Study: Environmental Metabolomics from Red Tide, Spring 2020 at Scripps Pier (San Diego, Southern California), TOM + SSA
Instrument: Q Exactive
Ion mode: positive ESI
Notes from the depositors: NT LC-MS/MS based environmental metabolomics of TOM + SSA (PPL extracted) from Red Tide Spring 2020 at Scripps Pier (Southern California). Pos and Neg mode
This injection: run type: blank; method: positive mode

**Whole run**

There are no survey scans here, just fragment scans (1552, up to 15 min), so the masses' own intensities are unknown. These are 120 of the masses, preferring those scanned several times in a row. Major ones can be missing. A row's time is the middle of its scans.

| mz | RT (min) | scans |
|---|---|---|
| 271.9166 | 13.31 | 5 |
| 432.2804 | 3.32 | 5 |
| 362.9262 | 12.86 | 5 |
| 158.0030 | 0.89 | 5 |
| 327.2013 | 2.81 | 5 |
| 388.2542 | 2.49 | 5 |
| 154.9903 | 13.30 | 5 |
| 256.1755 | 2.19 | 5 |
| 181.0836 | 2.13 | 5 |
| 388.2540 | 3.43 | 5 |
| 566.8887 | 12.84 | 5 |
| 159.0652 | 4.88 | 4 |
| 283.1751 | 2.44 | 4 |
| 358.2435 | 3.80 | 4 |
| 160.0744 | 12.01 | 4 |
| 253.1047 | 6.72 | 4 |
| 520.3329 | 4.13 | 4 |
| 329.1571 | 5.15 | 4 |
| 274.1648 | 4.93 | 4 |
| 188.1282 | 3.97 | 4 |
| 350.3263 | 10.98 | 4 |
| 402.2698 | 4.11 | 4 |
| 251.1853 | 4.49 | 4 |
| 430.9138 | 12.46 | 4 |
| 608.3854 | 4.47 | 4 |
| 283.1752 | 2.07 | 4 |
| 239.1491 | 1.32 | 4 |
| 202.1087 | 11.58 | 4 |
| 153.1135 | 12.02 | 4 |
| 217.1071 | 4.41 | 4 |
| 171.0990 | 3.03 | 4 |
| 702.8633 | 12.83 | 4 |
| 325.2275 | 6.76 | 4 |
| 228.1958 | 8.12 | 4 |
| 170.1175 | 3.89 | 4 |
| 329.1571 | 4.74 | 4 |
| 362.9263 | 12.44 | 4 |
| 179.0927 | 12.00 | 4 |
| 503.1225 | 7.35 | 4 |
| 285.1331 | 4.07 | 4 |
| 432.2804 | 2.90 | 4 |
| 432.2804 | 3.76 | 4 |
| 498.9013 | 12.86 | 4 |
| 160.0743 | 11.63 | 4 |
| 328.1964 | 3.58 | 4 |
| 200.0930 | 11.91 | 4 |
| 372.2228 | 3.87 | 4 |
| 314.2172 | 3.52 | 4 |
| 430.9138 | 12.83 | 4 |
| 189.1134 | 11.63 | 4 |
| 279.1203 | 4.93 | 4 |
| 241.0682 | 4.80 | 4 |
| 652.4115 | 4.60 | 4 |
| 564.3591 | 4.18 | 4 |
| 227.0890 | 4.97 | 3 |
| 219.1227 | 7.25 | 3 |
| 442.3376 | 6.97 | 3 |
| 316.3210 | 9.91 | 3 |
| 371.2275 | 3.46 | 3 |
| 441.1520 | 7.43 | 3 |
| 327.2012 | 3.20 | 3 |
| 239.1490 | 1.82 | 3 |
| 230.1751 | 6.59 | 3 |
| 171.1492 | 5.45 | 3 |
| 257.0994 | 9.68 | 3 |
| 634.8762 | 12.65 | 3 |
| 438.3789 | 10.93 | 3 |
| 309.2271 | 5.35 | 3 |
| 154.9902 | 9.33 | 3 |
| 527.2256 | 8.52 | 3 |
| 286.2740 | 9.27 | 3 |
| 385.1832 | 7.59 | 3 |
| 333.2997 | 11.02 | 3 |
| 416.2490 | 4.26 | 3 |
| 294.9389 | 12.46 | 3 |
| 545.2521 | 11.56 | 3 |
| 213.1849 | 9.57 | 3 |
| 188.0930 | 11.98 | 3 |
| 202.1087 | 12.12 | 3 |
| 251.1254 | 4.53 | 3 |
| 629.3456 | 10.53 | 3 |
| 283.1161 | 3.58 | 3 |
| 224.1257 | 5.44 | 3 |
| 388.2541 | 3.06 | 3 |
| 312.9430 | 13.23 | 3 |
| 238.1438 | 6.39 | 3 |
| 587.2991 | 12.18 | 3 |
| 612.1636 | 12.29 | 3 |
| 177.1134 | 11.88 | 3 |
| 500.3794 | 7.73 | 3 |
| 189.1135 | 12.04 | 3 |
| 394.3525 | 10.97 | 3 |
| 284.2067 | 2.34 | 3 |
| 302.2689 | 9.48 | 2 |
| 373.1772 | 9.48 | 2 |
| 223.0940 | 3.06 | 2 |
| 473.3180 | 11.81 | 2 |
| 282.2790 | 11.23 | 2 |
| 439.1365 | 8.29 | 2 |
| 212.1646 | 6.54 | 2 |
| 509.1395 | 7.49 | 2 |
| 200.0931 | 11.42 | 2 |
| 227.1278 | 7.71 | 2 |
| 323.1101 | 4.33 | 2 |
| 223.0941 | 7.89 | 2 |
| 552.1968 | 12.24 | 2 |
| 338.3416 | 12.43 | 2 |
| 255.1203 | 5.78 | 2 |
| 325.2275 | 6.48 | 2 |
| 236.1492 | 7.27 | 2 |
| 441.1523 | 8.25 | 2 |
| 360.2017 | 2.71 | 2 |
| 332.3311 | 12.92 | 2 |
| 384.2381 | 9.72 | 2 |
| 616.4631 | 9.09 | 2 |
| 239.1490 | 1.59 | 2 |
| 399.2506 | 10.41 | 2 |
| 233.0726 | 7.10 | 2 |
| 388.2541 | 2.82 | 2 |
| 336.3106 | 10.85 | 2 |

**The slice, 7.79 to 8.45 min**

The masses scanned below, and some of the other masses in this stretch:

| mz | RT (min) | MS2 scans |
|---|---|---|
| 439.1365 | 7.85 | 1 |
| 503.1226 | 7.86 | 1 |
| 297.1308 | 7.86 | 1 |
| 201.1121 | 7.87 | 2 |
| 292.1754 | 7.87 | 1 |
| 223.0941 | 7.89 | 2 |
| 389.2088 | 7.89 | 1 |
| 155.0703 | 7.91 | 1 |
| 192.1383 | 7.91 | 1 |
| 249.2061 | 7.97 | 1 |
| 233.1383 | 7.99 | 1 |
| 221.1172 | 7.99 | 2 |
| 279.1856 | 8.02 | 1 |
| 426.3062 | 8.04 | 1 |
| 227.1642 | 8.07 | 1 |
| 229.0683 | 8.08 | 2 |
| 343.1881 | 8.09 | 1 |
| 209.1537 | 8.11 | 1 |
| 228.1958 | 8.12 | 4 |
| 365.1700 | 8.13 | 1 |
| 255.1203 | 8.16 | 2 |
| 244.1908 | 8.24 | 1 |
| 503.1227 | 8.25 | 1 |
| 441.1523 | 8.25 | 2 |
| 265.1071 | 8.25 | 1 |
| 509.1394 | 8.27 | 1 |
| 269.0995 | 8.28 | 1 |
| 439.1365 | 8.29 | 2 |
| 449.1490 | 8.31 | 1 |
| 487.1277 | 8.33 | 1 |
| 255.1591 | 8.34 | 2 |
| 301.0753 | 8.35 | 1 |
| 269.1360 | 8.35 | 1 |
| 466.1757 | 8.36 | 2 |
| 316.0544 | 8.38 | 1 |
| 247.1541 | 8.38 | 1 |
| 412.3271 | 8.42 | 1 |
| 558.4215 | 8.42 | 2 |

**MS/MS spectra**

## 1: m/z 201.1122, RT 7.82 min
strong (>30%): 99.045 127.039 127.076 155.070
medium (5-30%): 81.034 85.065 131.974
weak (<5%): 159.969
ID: Likely formula C10H16O4 ([M+H]+, ion C10H17O4+).
Peak assignments: 81.034 = C5H5O+; 85.065 = C5H9O+; 99.045 = C5H7O2+; 127.039 = C6H7O3+ loss of C4H10O; 127.076 = C7H11O2+ loss of C3H6O2; 155.070 = C8H11O3+ loss of C2H6O

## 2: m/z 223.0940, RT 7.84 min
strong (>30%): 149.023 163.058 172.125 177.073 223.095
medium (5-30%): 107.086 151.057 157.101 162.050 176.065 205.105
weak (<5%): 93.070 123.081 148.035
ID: Elutes with scan 1, and the two masses fit one molecule, C10H16O4, as [M+H]+ there and [M+Na]+ here. The ion is then C10H16NaO4+.

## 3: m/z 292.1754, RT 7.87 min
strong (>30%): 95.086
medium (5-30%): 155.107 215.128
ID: Likely formula C13H22O6 ([M+NH4]+, ion C13H26NO6+).
Peak assignments: 95.086 = C7H11+; 155.107 = C9H15O2+; 215.128 = C11H19O4+ loss of C2H7NO2

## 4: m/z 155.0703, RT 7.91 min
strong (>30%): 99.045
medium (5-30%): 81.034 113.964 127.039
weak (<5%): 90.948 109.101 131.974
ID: Likely formula C8H10O3 ([M+H]+, ion C8H11O3+).
Peak assignments: 81.034 = C5H5O+ loss of C3H6O2; 99.045 = C5H7O2+ loss of C3H4O; 127.039 = C6H7O3+ loss of C2H4

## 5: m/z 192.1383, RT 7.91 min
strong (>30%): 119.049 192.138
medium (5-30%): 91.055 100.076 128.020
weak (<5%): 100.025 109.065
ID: Composition C12H18NO+; not identified further. Class: Benzene and substituted derivatives.
Peak assignments: 91.055 = C7H7+; 100.076 = C5H10NO+ loss of C7H8; 109.065 = C7H9O+ loss of C5H9N; 119.049 = C8H7O+ loss of C4H11N; 192.138 = C12H18NO+ precursor

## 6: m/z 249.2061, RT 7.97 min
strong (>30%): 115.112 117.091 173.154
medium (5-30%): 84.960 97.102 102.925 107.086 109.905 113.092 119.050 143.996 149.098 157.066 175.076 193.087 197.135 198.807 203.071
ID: Likely formula C13H28O4 ([M+H]+, ion C13H29O4+). This scan alone may not settle the call.
Peak assignments: 97.102 = C7H13+; 107.086 = C8H11+; 115.112 = C7H15O+; 117.091 = C6H13O2+; 173.154 = C10H21O2+ loss of C3H8O2

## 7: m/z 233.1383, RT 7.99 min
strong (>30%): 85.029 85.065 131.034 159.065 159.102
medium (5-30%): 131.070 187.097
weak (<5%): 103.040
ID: Likely diethyl 2-ethoxypentanedioate, CCOC(=O)CCC(OCC)C(=O)OCC (C11H20O5, [M+H]+).
Peak assignments: 85.029 = C4H5O2+; 85.065 = C5H9O+; 131.034 = C5H7O4+; 131.070 = C6H11O3+ (*C(OCC)C(=O)OCC); 159.065 = C7H11O4+ loss of C4H10O; 159.102 = C8H15O3+ loss of C3H6O2; 187.097 = C9H15O4+ loss of C2H6O
Structure candidates for C11H20O5 [M+H]+, most likely first: diethyl 2-ethoxypentanedioate, CCOC(=O)CCC(OCC)C(=O)OCC, p=72%; other, p=28%

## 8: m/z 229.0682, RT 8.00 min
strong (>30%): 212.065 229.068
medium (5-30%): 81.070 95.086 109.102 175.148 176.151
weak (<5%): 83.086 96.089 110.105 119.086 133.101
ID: Ion formula probably C14H13OS+.
Peak assignments: 81.070 = C6H9+; 212.065 = C14H12S+•; 229.068 = C14H13OS+ precursor

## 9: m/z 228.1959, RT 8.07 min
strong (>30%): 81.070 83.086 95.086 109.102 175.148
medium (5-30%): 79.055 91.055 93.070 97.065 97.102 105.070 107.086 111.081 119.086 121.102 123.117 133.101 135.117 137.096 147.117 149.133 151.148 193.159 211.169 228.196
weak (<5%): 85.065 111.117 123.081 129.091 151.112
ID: Composition C13H26NO2+; not identified further. Class: Fatty Acyls.
Peak assignments: 79.055 = C6H7+; 81.070 = C6H9+; 83.086 = C6H11+; 85.065 = C5H9O+; 91.055 = C7H7+; 93.070 = C7H9+; 95.086 = C7H11+; 97.065 = C6H9O+; 97.102 = C7H13+; 105.070 = C8H9+; 107.086 = C8H11+; 109.102 = C8H13+; 111.081 = C7H11O+; 111.117 = C8H15+; 119.086 = C9H11+; 121.102 = C9H13+; 123.081 = C8H11O+; 123.117 = C9H15+; 133.101 = C10H13+; 135.117 = C10H15+; 147.117 = C11H15+; 149.133 = C11H17+; 151.148 = C11H19+ loss of C2H7NO2; 175.148 = C13H19+ loss of 2 H2O + NH3; 193.159 = C13H21O+ loss of H2O + NH3; 211.169 = C13H23O2+ loss of NH3; 228.196 = C13H26NO2+ precursor

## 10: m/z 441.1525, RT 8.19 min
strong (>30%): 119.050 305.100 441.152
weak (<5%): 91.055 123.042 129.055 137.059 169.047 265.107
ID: Likely formula C22H26O8 ([M+Na]+, ion C22H26NaO8+). Class: Benzene and substituted derivatives.
Peak assignments: 119.050 = C8H7O+; 265.107 = C14H17O5+; 305.100 = C14H18NaO6+; 441.152 = C22H26NaO8+ precursor

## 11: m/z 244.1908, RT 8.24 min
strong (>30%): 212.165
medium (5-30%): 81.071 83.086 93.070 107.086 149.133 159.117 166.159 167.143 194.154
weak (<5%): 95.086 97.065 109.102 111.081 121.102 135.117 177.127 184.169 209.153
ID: Likely formula C13H25NO3 ([M+H]+, ion C13H26NO3+). Class: Fatty Acyls.
Peak assignments: 81.071 = C6H9+; 83.086 = C6H11+; 93.070 = C7H9+; 95.086 = C7H11+; 97.065 = C6H9O+; 107.086 = C8H11+; 121.102 = C9H13+; 149.133 = C11H17+; 159.117 = C12H15+; 166.159 = C11H20N+ loss of C2H6O3; 167.143 = C11H19O+ loss of C2H7NO2; 184.169 = C11H22NO+ loss of C2H4O2; 194.154 = C12H20NO+; 209.153 = C13H21O2+ loss of H2O + NH3; 212.165 = C12H22NO2+ loss of CH4O

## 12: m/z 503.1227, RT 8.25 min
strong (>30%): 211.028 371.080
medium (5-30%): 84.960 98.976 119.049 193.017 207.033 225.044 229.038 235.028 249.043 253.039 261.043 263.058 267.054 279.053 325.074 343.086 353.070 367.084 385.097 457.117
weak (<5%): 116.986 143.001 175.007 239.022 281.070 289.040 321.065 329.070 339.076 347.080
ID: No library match. Ranked ion formulas (unconfirmed): C21H27O12S+ 0.49; C22H23N4O8S+ 0.24.

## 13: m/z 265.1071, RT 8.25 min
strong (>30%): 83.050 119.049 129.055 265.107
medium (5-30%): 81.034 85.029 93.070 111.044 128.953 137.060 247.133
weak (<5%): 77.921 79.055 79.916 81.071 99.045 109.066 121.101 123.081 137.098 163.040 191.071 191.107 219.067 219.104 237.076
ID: Composition C14H17O5+; not identified further.
Peak assignments: 81.034 = C5H5O+; 83.050 = C5H7O+; 85.029 = C4H5O2+; 93.070 = C7H9+; 99.045 = C5H7O2+; 111.044 = C6H7O2+; 119.049 = C8H7O+; 121.101 = C9H13+; 123.081 = C8H11O+; 129.055 = C6H9O3+; 137.060 = C8H9O2+; 163.040 = C9H7O3+; 191.071 = C11H11O3+ loss of C3H6O2; 191.107 = C12H15O2+ loss of C2H2O3; 265.107 = C14H17O5+ precursor

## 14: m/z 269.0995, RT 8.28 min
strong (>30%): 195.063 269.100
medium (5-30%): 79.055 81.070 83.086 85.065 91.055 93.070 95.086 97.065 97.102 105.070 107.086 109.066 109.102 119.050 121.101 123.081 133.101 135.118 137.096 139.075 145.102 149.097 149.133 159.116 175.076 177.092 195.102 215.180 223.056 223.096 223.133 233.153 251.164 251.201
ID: Ion formula probably C17H17OS+. This spectrum alone may not be enough to confirm it.

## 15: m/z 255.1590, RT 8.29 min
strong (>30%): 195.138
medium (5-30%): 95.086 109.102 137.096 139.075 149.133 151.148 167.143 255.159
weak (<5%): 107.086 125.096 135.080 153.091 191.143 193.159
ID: Likely formula C14H22O4 ([M+H]+, ion C14H23O4+).
Peak assignments: 95.086 = C7H11+; 109.102 = C8H13+; 125.096 = C8H13O+; 135.080 = C9H11O+; 137.096 = C9H13O+; 139.075 = C8H11O2+; 149.133 = C11H17+; 151.148 = C11H19+; 167.143 = C11H19O+ loss of C3H4O3; 191.143 = C13H19O+ loss of CH2O2 + H2O; 193.159 = C13H21O+ loss of CH2O3; 195.138 = C12H19O2+ loss of C2H4O2; 255.159 = C14H23O4+ precursor

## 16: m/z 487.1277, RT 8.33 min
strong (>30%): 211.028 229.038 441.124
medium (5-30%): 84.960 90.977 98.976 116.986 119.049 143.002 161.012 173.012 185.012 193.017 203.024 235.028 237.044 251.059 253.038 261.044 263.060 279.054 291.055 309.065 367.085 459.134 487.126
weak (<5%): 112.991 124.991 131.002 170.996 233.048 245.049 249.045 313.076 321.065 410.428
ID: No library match. No confident formula. Precursor loses CO to 459.134, CH2O2 to 441.124. Low-mass fragments fit 119.049 C8H7O+.

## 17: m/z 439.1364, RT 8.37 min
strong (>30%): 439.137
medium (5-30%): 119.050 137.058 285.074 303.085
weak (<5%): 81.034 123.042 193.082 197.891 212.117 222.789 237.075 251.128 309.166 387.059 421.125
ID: Ion formula probably C22H24NaO8+.
Peak assignments: 81.034 = C5H5O+; 119.050 = C8H7O+; 123.042 = C5H8NaO2+; 137.058 = C6H10NaO2+; 212.117 = C13H17NaO+•; 251.128 = C14H19O4+; 285.074 = C14H14NaO5+; 303.085 = C14H16NaO6+; 439.137 = C22H24NaO8+ precursor

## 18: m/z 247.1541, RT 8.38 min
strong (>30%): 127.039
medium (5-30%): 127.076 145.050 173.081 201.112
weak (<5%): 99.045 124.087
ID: Likely formula C12H22O5 ([M+H]+, ion C12H23O5+).
Peak assignments: 127.039 = C6H7O3+; 127.076 = C7H11O2+; 145.050 = C6H9O4+; 173.081 = C8H13O4+ loss of C4H10O; 201.112 = C10H17O4+ loss of C2H6O

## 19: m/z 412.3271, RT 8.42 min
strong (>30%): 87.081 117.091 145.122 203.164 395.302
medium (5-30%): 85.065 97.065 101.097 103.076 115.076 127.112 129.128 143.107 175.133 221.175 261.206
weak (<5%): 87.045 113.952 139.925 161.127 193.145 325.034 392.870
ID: Likely formula C20H42O7 ([M+NH4]+, ion C20H46NO7+). Class: Organooxygen compounds.
Peak assignments: 85.065 = C5H9O+; 87.081 = C5H11O+; 97.065 = C6H9O+; 101.097 = C6H13O+; 103.076 = C5H11O2+; 115.076 = C6H11O2+; 117.091 = C6H13O2+; 127.112 = C8H15O+; 129.128 = C8H17O+; 143.107 = C8H15O2+; 145.122 = C8H17O2+; 175.133 = C9H19O3+; 203.164 = C11H23O3+; 221.175 = C11H25O4+; 395.302 = C20H43O7+ loss of NH3
Structure candidates for C20H42O7 [M+NH4]+, most likely first: CCOCC(C)OCC(C)OCC(C)OCC(C)OCC(C)OCC(C)O, p=18%; CCOC(C)COC(C)COC(C)COC(C)COC(C)COC(C)CO, p=3%; other, p=79%

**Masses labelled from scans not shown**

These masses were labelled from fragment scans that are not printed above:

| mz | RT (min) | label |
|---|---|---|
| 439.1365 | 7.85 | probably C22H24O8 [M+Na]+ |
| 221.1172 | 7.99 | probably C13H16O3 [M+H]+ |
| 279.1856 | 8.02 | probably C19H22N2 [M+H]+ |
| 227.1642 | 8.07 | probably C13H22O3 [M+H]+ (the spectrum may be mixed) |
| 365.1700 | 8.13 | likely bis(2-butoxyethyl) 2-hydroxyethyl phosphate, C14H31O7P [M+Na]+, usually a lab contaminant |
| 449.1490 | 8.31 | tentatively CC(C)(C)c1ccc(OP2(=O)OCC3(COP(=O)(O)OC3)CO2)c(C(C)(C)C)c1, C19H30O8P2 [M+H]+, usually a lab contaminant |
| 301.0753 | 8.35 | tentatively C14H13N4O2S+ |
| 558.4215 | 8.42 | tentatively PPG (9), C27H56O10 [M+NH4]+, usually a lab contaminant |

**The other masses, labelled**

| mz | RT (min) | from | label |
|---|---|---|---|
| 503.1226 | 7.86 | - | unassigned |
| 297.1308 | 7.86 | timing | probably [M+Na]+ of the molecule that gives 292.1754 (C13H22O6) |
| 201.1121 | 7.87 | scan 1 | probably C10H16O4 [M+H]+ |
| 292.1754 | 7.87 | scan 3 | probably C13H22O6 [M+NH4]+ |
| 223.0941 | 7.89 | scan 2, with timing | probably [M+Na]+ of the molecule that gives 201.1121 (C10H16O4) |
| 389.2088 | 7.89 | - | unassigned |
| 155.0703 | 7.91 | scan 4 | probably C8H10O3 [M+H]+ |
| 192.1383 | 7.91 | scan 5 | C12H18NO+ |
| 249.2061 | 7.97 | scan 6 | probably C13H28O4 [M+H]+ |
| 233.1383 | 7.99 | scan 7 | likely diethyl 2-ethoxypentanedioate, C11H20O5 [M+H]+ |
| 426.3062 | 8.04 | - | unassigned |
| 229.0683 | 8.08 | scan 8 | tentatively C14H13OS+ |
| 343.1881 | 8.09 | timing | probably [M+H]+ of the molecule that gives 365.1700 (likely bis(2-butoxyethyl) 2-hydroxyethyl phosphate), usually a lab contaminant |
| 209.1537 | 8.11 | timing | probably [M+H-H2O]+ of the molecule that gives 227.1642 (C13H22O3) |
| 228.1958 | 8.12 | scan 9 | C13H26NO2+ |
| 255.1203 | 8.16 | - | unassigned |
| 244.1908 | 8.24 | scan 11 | probably C13H25NO3 [M+H]+ |
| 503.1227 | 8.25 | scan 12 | unassigned |
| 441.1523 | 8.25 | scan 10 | probably C22H26O8 [M+Na]+ |
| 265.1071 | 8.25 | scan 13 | C14H17O5+ |
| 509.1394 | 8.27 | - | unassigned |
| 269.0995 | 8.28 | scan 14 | tentatively C17H17OS+ |
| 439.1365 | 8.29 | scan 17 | tentatively C22H24NaO8+ |
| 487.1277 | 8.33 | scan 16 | unassigned |
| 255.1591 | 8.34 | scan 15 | probably C14H22O4 [M+H]+ |
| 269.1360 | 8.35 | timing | probably [M+Na]+ of the molecule that gives 247.1541 (C12H22O5) |
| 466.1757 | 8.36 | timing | probably [M+NH4]+ of the molecule that gives 449.1490 (C19H30O8P2), usually a lab contaminant |
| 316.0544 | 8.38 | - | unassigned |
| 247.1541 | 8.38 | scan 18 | probably C12H22O5 [M+H]+ |
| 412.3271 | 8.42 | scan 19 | probably C20H42O7 [M+NH4]+ |

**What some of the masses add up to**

- At 7.87 min, 2 masses probably come from one molecule, C10H16O4: 201.1121 [M+H]+ and 223.0941 [M+Na]+.
- At 7.87 min, 2 masses probably come from one molecule, C13H22O6: 292.1754 [M+NH4]+ and 297.1308 [M+Na]+.
- At 8.07 min, 2 masses probably come from one molecule, C13H22O3: 227.1642 [M+H]+ and 209.1537 [M+H-H2O]+.
- At 8.13 min, 2 masses probably come from one molecule, likely bis(2-butoxyethyl) 2-hydroxyethyl phosphate (C14H31O7P), usually a lab contaminant: 365.1700 [M+Na]+ and 343.1881 [M+H]+.
- At 8.31 min, 2 masses probably come from one molecule, tentatively CC(C)(C)c1ccc(OP2(=O)OCC3(COP(=O)(O)OC3)CO2)c(C(C)(C)C)c1 (C19H30O8P2), usually a lab contaminant: 449.1490 [M+H]+ and 466.1757 [M+NH4]+.
- At 8.38 min, 2 masses probably come from one molecule, C12H22O5: 247.1541 [M+H]+ and 269.1360 [M+Na]+.